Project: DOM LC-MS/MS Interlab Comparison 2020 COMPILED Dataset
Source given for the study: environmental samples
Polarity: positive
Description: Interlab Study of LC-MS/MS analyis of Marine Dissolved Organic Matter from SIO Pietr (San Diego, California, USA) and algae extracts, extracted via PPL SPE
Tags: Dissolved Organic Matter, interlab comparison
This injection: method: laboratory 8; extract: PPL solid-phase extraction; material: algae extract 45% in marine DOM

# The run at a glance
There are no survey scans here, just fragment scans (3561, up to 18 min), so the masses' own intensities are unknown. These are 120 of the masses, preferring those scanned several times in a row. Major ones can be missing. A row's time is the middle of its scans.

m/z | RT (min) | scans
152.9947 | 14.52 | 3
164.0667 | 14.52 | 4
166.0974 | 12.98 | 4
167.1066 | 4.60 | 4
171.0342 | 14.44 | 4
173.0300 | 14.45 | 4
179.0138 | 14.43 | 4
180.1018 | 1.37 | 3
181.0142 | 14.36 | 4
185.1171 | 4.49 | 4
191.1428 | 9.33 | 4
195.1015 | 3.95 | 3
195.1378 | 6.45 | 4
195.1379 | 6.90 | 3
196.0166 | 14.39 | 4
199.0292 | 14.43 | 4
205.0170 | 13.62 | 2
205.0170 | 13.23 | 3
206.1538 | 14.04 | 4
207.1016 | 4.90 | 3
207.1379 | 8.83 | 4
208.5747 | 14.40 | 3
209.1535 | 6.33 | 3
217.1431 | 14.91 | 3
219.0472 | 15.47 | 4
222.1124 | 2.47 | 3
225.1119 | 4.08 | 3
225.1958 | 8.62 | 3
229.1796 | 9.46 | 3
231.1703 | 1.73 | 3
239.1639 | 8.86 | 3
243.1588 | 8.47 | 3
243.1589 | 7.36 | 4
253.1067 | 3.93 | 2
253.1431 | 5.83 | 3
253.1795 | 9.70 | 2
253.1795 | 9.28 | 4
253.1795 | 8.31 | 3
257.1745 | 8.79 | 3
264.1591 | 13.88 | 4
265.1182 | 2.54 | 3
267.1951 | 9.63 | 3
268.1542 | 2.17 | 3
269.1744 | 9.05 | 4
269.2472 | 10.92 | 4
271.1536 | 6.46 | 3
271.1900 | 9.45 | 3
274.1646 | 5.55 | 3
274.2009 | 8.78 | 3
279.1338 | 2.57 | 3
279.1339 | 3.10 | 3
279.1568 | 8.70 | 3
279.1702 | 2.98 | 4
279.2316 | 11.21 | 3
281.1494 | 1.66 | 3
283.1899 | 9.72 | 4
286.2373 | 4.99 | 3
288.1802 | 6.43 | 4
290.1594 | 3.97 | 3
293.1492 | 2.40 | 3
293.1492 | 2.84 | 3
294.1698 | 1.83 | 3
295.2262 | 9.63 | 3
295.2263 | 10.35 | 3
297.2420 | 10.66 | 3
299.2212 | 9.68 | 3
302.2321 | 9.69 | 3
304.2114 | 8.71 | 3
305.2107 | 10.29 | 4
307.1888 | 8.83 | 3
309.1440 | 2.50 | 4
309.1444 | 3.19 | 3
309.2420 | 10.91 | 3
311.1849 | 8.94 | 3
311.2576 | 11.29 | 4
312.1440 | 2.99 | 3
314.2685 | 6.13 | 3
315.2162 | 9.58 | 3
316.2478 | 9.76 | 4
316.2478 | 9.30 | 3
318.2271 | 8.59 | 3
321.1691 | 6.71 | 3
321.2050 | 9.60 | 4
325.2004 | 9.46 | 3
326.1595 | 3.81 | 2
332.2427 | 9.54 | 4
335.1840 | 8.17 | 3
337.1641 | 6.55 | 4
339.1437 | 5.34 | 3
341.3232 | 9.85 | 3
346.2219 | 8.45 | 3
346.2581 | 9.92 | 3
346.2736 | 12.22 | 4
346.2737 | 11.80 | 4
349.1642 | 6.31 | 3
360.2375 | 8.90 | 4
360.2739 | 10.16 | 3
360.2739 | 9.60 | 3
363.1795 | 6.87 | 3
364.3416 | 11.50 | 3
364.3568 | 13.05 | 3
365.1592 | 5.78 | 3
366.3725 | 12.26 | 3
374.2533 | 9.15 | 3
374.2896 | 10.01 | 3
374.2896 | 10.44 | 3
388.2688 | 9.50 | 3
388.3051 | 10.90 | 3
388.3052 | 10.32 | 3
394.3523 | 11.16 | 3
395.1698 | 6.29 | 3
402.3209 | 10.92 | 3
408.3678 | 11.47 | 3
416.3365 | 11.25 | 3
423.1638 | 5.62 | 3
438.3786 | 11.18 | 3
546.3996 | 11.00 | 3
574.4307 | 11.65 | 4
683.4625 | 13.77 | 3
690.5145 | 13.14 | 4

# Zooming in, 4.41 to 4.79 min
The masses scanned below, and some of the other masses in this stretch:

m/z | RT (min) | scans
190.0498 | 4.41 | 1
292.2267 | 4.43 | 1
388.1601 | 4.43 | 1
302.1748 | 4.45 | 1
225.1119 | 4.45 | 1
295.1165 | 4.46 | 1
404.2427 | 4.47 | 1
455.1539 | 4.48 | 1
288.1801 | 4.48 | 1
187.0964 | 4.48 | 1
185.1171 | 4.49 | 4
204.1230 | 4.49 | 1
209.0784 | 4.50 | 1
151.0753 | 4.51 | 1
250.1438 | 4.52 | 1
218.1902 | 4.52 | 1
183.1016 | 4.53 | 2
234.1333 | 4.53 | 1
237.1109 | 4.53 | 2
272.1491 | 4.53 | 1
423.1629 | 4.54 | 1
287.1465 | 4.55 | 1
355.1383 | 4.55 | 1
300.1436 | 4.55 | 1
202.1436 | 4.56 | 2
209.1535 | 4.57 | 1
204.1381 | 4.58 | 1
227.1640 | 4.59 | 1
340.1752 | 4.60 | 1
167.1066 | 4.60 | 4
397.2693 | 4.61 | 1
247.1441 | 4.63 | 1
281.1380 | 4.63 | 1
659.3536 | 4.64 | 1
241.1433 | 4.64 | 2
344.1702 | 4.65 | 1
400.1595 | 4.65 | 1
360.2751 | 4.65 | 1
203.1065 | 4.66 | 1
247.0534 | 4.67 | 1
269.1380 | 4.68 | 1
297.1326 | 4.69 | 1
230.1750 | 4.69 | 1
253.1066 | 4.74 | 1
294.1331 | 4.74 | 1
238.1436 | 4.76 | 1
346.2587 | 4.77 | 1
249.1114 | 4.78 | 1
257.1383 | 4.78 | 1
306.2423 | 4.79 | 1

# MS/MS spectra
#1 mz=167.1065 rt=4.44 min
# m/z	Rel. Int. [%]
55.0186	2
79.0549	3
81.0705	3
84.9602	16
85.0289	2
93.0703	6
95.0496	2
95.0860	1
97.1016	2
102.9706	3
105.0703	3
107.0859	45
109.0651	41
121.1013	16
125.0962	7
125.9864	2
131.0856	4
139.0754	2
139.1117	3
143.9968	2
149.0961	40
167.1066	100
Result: Ion formula C10H15O2+; adduct and structure open. May be an in-source fragment. Confidence 1.00.
Peak assignments: 167.1066 C10H15O2+ (precursor); 149.0961 C10H13O+ loss of H2O; 139.1117 C9H15O+ loss of CO; 131.0856 C10H11+ loss of 2 H2O; 125.0962 C8H13O+ loss of C2H2O; 121.1013 C9H13+ loss of CH2O2; 109.0651 C7H9O+ loss of C3H6O; 107.0859 C8H11+ loss of C2H4O2; 105.0703 C8H9+ loss of C2H6O2; 97.1016 C7H13+ loss of C3H2O2; 95.0496 C6H7O+ loss of C4H8O; 93.0703 C7H9+ loss of C3H6O2; 81.0705 C6H9+ loss of C4H6O2; 79.0549 C6H7+ loss of C4H8O2

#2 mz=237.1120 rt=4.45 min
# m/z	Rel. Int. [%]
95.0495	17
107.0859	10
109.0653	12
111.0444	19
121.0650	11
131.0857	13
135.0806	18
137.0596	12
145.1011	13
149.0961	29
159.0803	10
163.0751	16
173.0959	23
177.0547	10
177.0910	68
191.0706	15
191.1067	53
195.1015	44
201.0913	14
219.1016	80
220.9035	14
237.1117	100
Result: Ion formula C13H17O4+; adduct and structure open. Confidence 1.00.
Peak assignments: 237.1117 C13H17O4+ (precursor); 219.1016 C13H15O3+ loss of H2O; 201.0913 C13H13O2+ loss of 2 H2O; 195.1015 C11H15O3+ loss of C2H2O; 191.1067 C12H15O2+ loss of CH2O2; 191.0706 C11H11O3+ loss of C2H6O; 177.0910 C11H13O2+ loss of C2H4O2; 177.0547 C10H9O3+ loss of C3H8O; 173.0959 C12H13O+ loss of CH2O2 + H2O; 163.0751 C10H11O2+ loss of C3H6O2; 159.0803 C11H11O+ loss of C2H6O3; 149.0961 C10H13O+ loss of C3H4O3; 145.1011 C11H13+ loss of C2H4O4; 137.0596 C8H9O2+ loss of C5H8O2; 135.0806 C9H11O+ loss of C4H6O3; 131.0857 C10H11+ loss of C3H6O4; 121.0650 C8H9O+ loss of C5H8O3; 111.0444 C6H7O2+ loss of C7H10O2; 109.0653 C7H9O+ loss of C6H8O3; 107.0859 C8H11+ loss of C5H6O4; 95.0495 C6H7O+ loss of C7H10O3

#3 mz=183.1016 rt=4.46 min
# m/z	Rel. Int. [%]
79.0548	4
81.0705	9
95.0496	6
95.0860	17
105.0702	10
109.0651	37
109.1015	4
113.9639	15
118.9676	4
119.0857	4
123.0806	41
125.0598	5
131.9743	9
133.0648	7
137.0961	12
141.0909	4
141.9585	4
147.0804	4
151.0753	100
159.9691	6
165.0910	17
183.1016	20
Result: Ion formula C10H15O3+; adduct and structure open. Confidence 0.98.
Peak assignments: 183.1016 C10H15O3+ (precursor); 165.0910 C10H13O2+ loss of H2O; 151.0753 C9H11O2+ loss of CH4O; 141.0909 C8H13O2+ loss of C2H2O; 137.0961 C9H13O+ loss of CH2O2; 133.0648 C9H9O+; 125.0598 C7H9O2+ loss of C3H6O; 123.0806 C8H11O+ loss of C2H4O2; 109.0651 C7H9O+ loss of C3H6O2; 105.0702 C8H9+ loss of C2H6O3; 95.0860 C7H11+ loss of C3H4O3; 95.0496 C6H7O+ loss of C4H8O2; 81.0705 C6H9+ loss of C4H6O3; 79.0548 C6H7+ loss of C4H8O3

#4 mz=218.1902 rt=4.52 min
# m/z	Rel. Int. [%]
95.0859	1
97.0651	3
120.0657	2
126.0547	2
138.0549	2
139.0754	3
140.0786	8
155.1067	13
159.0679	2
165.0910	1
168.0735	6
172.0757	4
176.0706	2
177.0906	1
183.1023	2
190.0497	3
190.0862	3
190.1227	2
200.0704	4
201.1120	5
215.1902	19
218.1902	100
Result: By mass alone: 95.0859 C7H11+.

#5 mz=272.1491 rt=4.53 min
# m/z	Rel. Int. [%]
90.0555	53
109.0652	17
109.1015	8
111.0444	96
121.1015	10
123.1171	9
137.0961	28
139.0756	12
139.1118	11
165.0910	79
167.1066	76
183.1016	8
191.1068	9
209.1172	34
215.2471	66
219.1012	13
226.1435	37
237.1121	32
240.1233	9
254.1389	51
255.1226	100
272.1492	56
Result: Ion formula C13H22NO5+; adduct and structure open. Confidence 0.98.
Peak assignments: 272.1492 C13H22NO5+ (precursor); 255.1226 C13H19O5+ loss of NH3; 254.1389 C13H20NO4+ loss of H2O; 240.1233 C12H18NO4+ loss of CH4O; 237.1121 C13H17O4+ loss of H2O + NH3; 226.1435 C12H20NO3+ loss of CH2O2; 219.1012 C13H15O3+ loss of 2 H2O + NH3; 209.1172 C12H17O3+ loss of CH5NO2; 191.1068 C12H15O2+; 183.1016 C10H15O3+ loss of C3H7NO2; 167.1066 C10H15O2+ loss of C3H7NO3; 165.0910 C10H13O2+ loss of C3H9NO3; 139.1118 C9H15O+ loss of C4H7NO4; 139.0756 C8H11O2+ loss of C5H11NO3; 137.0961 C9H13O+ loss of C4H9NO4; 123.1171 C9H15+ loss of C4H7NO5; 121.1015 C9H13+ loss of C4H9NO5; 111.0444 C6H7O2+ loss of C7H15NO3; 109.1015 C8H13+ loss of C5H9NO5; 109.0652 C7H9O+ loss of C6H13NO4; 90.0555 C3H8NO2+ loss of C10H14O3

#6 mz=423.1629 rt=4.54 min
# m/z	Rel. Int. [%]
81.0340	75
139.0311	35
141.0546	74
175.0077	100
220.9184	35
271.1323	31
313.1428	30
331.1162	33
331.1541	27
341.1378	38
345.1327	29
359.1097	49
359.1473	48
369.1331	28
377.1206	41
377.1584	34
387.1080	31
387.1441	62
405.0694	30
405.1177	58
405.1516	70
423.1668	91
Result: Likely formula C21H26O9 ([M+H]+, ion C21H27O9+). A better scan would help confirm this. Confidence 0.71.
Peak assignments: 423.1668 C21H27O9+ (precursor); 387.1441 C21H23O7+ loss of 2 H2O; 369.1331 C21H21O6+ loss of 3 H2O; 331.1541 C19H23O5+ loss of C2H4O4; 271.1323 C17H19O3+ loss of C4H8O6; 141.0546 C7H9O3+; 81.0340 C5H5O+

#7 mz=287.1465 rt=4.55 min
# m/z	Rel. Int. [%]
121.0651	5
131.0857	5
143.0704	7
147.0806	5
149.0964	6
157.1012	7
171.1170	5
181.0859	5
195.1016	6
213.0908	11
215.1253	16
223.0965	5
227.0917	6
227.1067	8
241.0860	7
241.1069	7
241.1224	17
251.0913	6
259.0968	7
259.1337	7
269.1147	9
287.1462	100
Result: By mass alone: 171.1170 C13H15+, 157.1012 C12H13+, 149.0964 C10H13O+, 131.0857 C10H11+, 121.0651 C8H9O+.

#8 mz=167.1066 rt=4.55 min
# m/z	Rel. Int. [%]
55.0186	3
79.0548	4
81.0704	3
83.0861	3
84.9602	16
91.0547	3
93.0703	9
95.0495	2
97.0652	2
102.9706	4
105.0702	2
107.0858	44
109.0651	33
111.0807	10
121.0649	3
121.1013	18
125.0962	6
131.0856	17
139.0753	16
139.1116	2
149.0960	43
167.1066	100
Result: Ion formula C10H15O2+; adduct and structure open. Confidence 1.00.
Peak assignments: 167.1066 C10H15O2+ (precursor); 149.0960 C10H13O+ loss of H2O; 139.1116 C9H15O+ loss of CO; 139.0753 C8H11O2+ loss of C2H4; 131.0856 C10H11+ loss of 2 H2O; 125.0962 C8H13O+ loss of C2H2O; 121.1013 C9H13+ loss of CH2O2; 121.0649 C8H9O+ loss of C2H6O; 111.0807 C7H11O+ loss of C3H4O; 109.0651 C7H9O+ loss of C3H6O; 107.0858 C8H11+ loss of C2H4O2; 105.0702 C8H9+ loss of C2H6O2; 97.0652 C6H9O+ loss of C4H6O; 95.0495 C6H7O+ loss of C4H8O; 93.0703 C7H9+ loss of C3H6O2; 91.0547 C7H7+ loss of C3H8O2; 83.0861 C6H11+ loss of C4H4O2; 81.0704 C6H9+ loss of C4H6O2; 79.0548 C6H7+ loss of C4H8O2; 55.0186 C3H3O+ loss of C7H12O

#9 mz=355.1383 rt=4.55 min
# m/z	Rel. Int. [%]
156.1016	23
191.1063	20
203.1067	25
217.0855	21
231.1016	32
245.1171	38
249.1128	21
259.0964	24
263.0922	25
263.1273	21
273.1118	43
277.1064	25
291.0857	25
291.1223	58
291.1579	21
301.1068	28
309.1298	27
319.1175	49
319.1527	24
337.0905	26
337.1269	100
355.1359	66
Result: Precursor loses 2 H2O to 319.1175, 3 H2O to 301.1068, CH2O2 + H2O to 291.1223.

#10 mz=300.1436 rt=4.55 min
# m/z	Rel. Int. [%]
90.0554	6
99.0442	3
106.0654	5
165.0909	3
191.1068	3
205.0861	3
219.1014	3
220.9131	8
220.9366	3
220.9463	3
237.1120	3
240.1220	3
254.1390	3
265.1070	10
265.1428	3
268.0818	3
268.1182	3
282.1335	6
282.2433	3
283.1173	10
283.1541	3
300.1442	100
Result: Ion formula C14H22NO6+; adduct and structure open. Confidence 0.99.
Peak assignments: 300.1442 C14H22NO6+ (precursor); 283.1173 C14H19O6+ loss of NH3; 282.1335 C14H20NO5+ loss of H2O; 268.1182 C13H18NO5+ loss of CH4O; 265.1070 C14H17O5+ loss of H2O + NH3; 254.1390 C13H20NO4+ loss of CH2O2; 237.1120 C13H17O4+ loss of CH5NO2; 219.1014 C13H15O3+; 205.0861 C12H13O3+; 191.1068 C12H15O2+ loss of C2H7NO4; 165.0909 C10H13O2+ loss of C4H9NO4; 106.0654 C7H8N+ loss of C7H14O6; 99.0442 C5H7O2+; 90.0554 C3H8NO2+

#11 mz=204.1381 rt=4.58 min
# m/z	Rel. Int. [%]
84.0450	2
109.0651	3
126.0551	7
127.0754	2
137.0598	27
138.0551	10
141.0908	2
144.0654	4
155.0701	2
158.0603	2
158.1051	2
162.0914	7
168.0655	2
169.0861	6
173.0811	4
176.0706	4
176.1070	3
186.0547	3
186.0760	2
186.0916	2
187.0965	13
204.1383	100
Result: Best ion formula, uncertain: C13H18NO+. May be an in-source fragment.

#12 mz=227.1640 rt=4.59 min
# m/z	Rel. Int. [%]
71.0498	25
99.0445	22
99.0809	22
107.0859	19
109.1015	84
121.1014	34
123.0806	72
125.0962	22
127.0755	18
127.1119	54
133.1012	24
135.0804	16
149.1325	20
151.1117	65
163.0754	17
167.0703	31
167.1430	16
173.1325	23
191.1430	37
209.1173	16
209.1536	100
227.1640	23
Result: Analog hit: 7-methylidene-10-oxo-4-propan-2-ylundec-5-enoic acid | C=C(C=CC(CCC(=O)O)C(C)C)CCC(C)=O | [M+H]+ | delta -26.0157 | -C2H2. 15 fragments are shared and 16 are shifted. That gives C13H22O3 ([M+H]+). The link is tentative.
Peak assignments: 227.1640 C13H23O3+ (precursor); 209.1536 C13H21O2+ loss of H2O; 191.1430 C13H19O+ loss of 2 H2O; 173.1325 C13H17+ loss of 3 H2O; 167.1430 C11H19O+ loss of C2H4O2; 151.1117 C10H15O+ loss of C3H8O2; 149.1325 C11H17+ loss of C2H6O3; 133.1012 C10H13+; 127.1119 C8H15O+ loss of C5H8O2; 127.0755 C7H11O2+ loss of C6H12O; 123.0806 C8H11O+ loss of C5H12O2; 121.1014 C9H13+ loss of C4H10O3; 109.1015 C8H13+ loss of C5H10O3; 107.0859 C8H11+ loss of C5H12O3; 99.0445 C5H7O2+ loss of C8H16O; 71.0498 C4H7O+ loss of C9H16O2

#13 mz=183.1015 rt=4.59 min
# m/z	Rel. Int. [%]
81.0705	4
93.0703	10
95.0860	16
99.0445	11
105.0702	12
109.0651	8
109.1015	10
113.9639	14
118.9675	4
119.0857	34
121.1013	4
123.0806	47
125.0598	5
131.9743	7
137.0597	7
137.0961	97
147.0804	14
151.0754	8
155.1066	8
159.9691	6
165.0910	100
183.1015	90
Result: Level 3: related to the [M+H]+ ion of Terrein, CC=CC1=CC(=O)C(O)C1O, with +C2H4 (+28.0313 Da). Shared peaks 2, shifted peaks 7. Formula C10H14O3, [M+H]+. The formula is firmer than the structure.
Peak assignments: 183.1015 C10H15O3+ (precursor); 165.0910 C10H13O2+ loss of H2O; 155.1066 C9H15O2+ loss of CO; 147.0804 C10H11O+ loss of 2 H2O; 137.0961 C9H13O+ loss of CH2O2; 137.0597 C8H9O2+ loss of C2H6O; 123.0806 C8H11O+ loss of C2H4O2; 121.1013 C9H13+ loss of CH2O3; 119.0857 C9H11+ loss of CH2O2 + H2O; 109.1015 C8H13+ loss of C2H2O3; 109.0651 C7H9O+ loss of C3H6O2; 93.0703 C7H9+ loss of C3H6O3; 81.0705 C6H9+ loss of C4H6O3

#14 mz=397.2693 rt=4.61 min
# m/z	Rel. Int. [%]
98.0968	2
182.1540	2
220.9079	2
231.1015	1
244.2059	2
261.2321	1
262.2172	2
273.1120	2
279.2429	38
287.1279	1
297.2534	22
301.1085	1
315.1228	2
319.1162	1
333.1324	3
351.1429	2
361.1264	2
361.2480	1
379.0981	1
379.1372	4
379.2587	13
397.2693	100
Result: Best ion formula, uncertain: C21H37N2O5+. Confidence 0.57.
Peak assignments: 397.2693 C21H37N2O5+ (precursor); 379.2587 C21H35N2O4+ loss of H2O; 297.2534 C17H33N2O2+ loss of C4H4O3; 279.2429 C17H31N2O+ loss of C4H6O4; 262.2172 C17H28NO+ loss of C4H9NO4; 244.2059 C17H26N+ loss of C4H11NO5; 182.1540 C11H20NO+; 98.0968 C6H12N+

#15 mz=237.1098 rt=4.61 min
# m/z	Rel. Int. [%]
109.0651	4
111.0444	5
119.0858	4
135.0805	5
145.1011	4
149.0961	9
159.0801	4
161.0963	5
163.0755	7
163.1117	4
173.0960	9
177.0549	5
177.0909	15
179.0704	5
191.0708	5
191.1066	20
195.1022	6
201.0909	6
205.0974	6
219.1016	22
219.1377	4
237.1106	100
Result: By mass alone: 111.0444 C6H7O2+, 109.0651 C7H9O+.

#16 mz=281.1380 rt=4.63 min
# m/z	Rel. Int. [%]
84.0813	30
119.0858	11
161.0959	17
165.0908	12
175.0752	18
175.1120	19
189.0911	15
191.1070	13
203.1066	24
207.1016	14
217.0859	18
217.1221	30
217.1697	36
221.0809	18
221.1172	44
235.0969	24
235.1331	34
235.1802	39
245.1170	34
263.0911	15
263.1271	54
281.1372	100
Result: Precursor loses H2O to 263.1271, 2 H2O to 245.1170, CH2O2 to 235.1331, C2H4O2 to 221.1172. By mass alone: 161.0959 C11H13O+, 119.0858 C9H11+, 84.0813 C5H10N+.

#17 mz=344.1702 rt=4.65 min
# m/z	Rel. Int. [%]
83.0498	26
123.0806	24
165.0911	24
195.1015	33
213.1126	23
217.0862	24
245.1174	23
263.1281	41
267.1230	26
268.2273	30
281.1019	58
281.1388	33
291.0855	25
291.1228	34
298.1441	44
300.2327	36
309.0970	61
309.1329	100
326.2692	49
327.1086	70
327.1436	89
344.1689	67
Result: Likely formula C16H22O7 ([M+NH4]+, ion C16H26NO7+). Confidence 0.96.
Peak assignments: 344.1689 C16H26NO7+ (precursor); 327.1436 C16H23O7+ loss of NH3; 309.1329 C16H21O6+ loss of H2O + NH3; 291.1228 C16H19O5+ loss of 2 H2O + NH3; 281.1388 C15H21O5+ loss of CH5NO2; 281.1019 C14H17O6+; 267.1230 C14H19O5+ loss of C2H7NO2; 263.1281 C15H19O4+; 245.1174 C15H17O3+; 217.0862 C13H13O3+; 213.1126 C11H17O4+ loss of C5H9NO3; 195.1015 C11H15O3+ loss of C5H11NO4; 165.0911 C10H13O2+ loss of C6H13NO5; 123.0806 C8H11O+; 83.0498 C5H7O+

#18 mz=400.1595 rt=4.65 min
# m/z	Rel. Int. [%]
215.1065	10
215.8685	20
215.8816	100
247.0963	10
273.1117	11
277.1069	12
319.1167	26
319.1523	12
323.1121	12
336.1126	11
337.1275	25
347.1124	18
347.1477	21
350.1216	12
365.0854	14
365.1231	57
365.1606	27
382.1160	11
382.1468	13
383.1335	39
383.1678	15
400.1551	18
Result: Likely formula C18H22O9 ([M+NH4]+, ion C18H26NO9+).

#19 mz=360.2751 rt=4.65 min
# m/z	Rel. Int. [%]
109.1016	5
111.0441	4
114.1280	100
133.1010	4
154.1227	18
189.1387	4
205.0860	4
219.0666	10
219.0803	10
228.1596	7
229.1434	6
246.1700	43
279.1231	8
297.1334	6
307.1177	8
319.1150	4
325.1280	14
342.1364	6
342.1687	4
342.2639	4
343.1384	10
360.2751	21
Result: Likely formula C19H37NO5 ([M+H]+, ion C19H38NO5+). Confidence 0.78.
Peak assignments: 360.2751 C19H38NO5+ (precursor); 246.1700 C12H24NO4+ loss of C7H14O; 229.1434 C12H21O4+ loss of C7H17NO; 228.1596 C12H22NO3+ loss of C7H16O2; 154.1227 C9H16NO+; 114.1280 C7H16N+; 109.1016 C8H13+

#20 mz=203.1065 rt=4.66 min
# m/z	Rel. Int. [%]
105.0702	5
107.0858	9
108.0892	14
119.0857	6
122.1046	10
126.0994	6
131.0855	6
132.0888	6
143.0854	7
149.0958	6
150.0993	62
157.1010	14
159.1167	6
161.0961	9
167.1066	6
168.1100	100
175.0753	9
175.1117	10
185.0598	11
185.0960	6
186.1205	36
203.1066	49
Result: Best ion formula, uncertain: C13H15O2+. Much of the strong signal is not assigned to this ion.

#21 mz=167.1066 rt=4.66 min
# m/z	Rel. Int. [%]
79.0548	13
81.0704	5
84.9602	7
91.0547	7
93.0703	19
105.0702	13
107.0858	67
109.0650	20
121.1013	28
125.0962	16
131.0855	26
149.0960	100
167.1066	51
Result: Ion formula C10H15O2+; adduct and structure open. May be an in-source fragment. Confidence 1.00.
Peak assignments: 167.1066 C10H15O2+ (precursor); 149.0960 C10H13O+ loss of H2O; 131.0855 C10H11+ loss of 2 H2O; 125.0962 C8H13O+ loss of C2H2O; 121.1013 C9H13+ loss of CH2O2; 109.0650 C7H9O+ loss of C3H6O; 107.0858 C8H11+ loss of C2H4O2; 105.0702 C8H9+ loss of C2H6O2; 93.0703 C7H9+ loss of C3H6O2; 91.0547 C7H7+ loss of C3H8O2; 81.0704 C6H9+ loss of C4H6O2; 79.0548 C6H7+ loss of C4H8O2

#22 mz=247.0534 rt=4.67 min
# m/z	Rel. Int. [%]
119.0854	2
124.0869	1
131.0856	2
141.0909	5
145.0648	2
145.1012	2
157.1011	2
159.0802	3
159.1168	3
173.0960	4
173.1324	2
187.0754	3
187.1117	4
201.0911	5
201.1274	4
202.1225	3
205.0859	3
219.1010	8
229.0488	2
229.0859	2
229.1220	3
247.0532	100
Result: By mass alone: 159.0802 C11H11O+, 131.0856 C10H11+, 119.0854 C9H11+.

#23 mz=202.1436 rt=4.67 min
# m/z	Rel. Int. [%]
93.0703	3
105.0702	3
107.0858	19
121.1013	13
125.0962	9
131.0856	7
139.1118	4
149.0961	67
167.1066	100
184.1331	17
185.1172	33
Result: Likely formula C10H16O3 ([M+NH4]+, ion C10H20NO3+). Confidence 0.98. Likely class: Lactones.
Peak assignments: 185.1172 C10H17O3+ loss of NH3; 184.1331 C10H18NO2+ loss of H2O; 167.1066 C10H15O2+ loss of H2O + NH3; 149.0961 C10H13O+ loss of 2 H2O + NH3; 131.0856 C10H11+; 125.0962 C8H13O+ loss of C2H7NO2; 121.1013 C9H13+; 107.0858 C8H11+
Structure candidates for C10H16O3 [M+NH4]+, most likely first: CC(=O)CCCCC1CCC(=O)O1 (in silico), p=17%; CC(=O)CCC1CC(=O)OC1(C)C, p=3%; 6,6-dimethyl-5-(2-oxopropyl)oxan-2-one, CC(=O)CC1CCC(=O)OC1(C)C, p=3%; other, p=77%

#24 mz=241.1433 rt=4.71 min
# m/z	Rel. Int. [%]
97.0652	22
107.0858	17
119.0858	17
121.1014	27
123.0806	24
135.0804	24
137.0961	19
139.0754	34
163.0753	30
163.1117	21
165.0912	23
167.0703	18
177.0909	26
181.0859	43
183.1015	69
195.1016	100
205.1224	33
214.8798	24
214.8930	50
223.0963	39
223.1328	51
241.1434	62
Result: Likely formula C13H20O4 ([M+H]+, ion C13H21O4+). Confidence 0.88.
Peak assignments: 241.1434 C13H21O4+ (precursor); 223.1328 C13H19O3+ loss of H2O; 205.1224 C13H17O2+ loss of 2 H2O; 195.1016 C11H15O3+ loss of C2H6O; 183.1015 C10H15O3+ loss of C3H6O; 181.0859 C10H13O3+ loss of C3H8O; 177.0909 C11H13O2+; 167.0703 C9H11O3+ loss of C4H10O; 165.0912 C10H13O2+ loss of C3H8O2; 163.1117 C11H15O+ loss of C2H6O3; 163.0753 C10H11O2+; 139.0754 C8H11O2+ loss of C5H10O2; 137.0961 C9H13O+ loss of C4H8O3; 135.0804 C9H11O+ loss of C4H10O3; 123.0806 C8H11O+ loss of C5H10O3; 121.1014 C9H13+ loss of C4H8O4; 119.0858 C9H11+ loss of C4H10O4; 107.0858 C8H11+ loss of C5H10O4; 97.0652 C6H9O+ loss of C7H12O3

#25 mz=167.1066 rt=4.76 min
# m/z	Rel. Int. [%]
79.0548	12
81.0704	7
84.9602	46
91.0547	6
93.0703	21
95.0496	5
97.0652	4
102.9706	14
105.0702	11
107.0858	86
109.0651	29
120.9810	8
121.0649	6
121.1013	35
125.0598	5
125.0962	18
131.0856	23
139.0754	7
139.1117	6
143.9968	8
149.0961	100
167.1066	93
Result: Appears at about the same time as scan 23, and the two masses fit one molecule, C10H16O3, as [M+NH4]+ there and [M+H-H2O]+ here. That would make the ion C10H15O2+.
Peak assignments: 167.1066 C10H15O2+ (precursor); 149.0961 C10H13O+ loss of H2O; 139.1117 C9H15O+ loss of CO; 139.0754 C8H11O2+ loss of C2H4; 131.0856 C10H11+ loss of 2 H2O; 125.0962 C8H13O+ loss of C2H2O; 125.0598 C7H9O2+ loss of C3H6; 121.1013 C9H13+ loss of CH2O2; 121.0649 C8H9O+ loss of C2H6O; 109.0651 C7H9O+ loss of C3H6O; 107.0858 C8H11+ loss of C2H4O2; 105.0702 C8H9+ loss of C2H6O2; 97.0652 C6H9O+ loss of C4H6O; 95.0496 C6H7O+ loss of C4H8O; 93.0703 C7H9+ loss of C3H6O2; 91.0547 C7H7+ loss of C3H8O2; 81.0704 C6H9+ loss of C4H6O2; 79.0548 C6H7+ loss of C4H8O2

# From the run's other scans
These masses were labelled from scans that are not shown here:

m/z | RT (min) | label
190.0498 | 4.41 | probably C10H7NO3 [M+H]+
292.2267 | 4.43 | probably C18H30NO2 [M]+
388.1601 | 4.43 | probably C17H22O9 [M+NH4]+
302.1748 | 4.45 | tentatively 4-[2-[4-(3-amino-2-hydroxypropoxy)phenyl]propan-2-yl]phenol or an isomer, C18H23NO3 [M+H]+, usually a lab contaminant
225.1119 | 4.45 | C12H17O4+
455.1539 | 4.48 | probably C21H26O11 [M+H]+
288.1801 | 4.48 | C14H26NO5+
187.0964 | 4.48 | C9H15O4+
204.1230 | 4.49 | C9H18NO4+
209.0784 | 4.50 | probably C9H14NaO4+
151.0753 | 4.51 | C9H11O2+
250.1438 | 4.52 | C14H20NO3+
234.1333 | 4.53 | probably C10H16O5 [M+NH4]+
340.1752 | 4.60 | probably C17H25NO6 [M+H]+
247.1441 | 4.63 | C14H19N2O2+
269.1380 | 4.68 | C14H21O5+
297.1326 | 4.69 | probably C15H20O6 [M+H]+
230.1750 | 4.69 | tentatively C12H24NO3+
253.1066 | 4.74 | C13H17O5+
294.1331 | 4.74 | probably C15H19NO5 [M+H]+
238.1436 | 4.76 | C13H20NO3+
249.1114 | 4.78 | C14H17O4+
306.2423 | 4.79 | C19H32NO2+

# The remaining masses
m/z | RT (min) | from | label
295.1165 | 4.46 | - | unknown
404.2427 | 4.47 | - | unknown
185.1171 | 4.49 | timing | probably [M+H]+ of the molecule that gives 202.1436 (C10H16O3)
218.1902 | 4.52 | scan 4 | unknown
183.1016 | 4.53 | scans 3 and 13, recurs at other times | probably C10H14O3 [M+H]+ (perhaps background, or a peak's tail)
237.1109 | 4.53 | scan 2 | C13H17O4+
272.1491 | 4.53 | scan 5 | C13H22NO5+
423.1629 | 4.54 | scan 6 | probably C21H26O9 [M+H]+
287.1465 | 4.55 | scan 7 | unknown
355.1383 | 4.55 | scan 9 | unknown
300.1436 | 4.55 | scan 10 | C14H22NO6+
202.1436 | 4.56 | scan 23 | probably C10H16O3 [M+NH4]+
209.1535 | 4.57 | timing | probably [M+H-H2O]+ of the molecule that gives 227.1640 (C13H22O3)
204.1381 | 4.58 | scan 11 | tentatively C13H18NO+
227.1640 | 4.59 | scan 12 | probably C13H22O3 [M+H]+
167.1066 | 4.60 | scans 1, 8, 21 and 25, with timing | probably [M+H-H2O]+ of the molecule that gives 202.1436 (C10H16O3)
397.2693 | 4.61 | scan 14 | tentatively C21H37N2O5+
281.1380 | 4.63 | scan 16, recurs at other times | unknown (perhaps background, or a peak's tail)
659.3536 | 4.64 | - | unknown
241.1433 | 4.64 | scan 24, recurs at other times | probably C13H20O4 [M+H]+ (perhaps background, or a peak's tail)
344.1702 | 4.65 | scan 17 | probably C16H22O7 [M+NH4]+
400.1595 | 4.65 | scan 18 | probably C18H22O9 [M+NH4]+
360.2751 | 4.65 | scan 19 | probably C19H37NO5 [M+H]+
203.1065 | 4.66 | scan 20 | tentatively C13H15O2+ (the spectrum may be mixed)
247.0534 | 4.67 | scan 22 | unknown
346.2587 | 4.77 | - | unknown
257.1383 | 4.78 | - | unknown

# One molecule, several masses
- At 4.56 min, 3 masses probably come from one molecule, C10H16O3: 202.1436 [M+NH4]+, 185.1171 [M+H]+ and 167.1066 [M+H-H2O]+.
- At 4.59 min, 2 masses probably come from one molecule, C13H22O3: 227.1640 [M+H]+ and 209.1535 [M+H-H2O]+.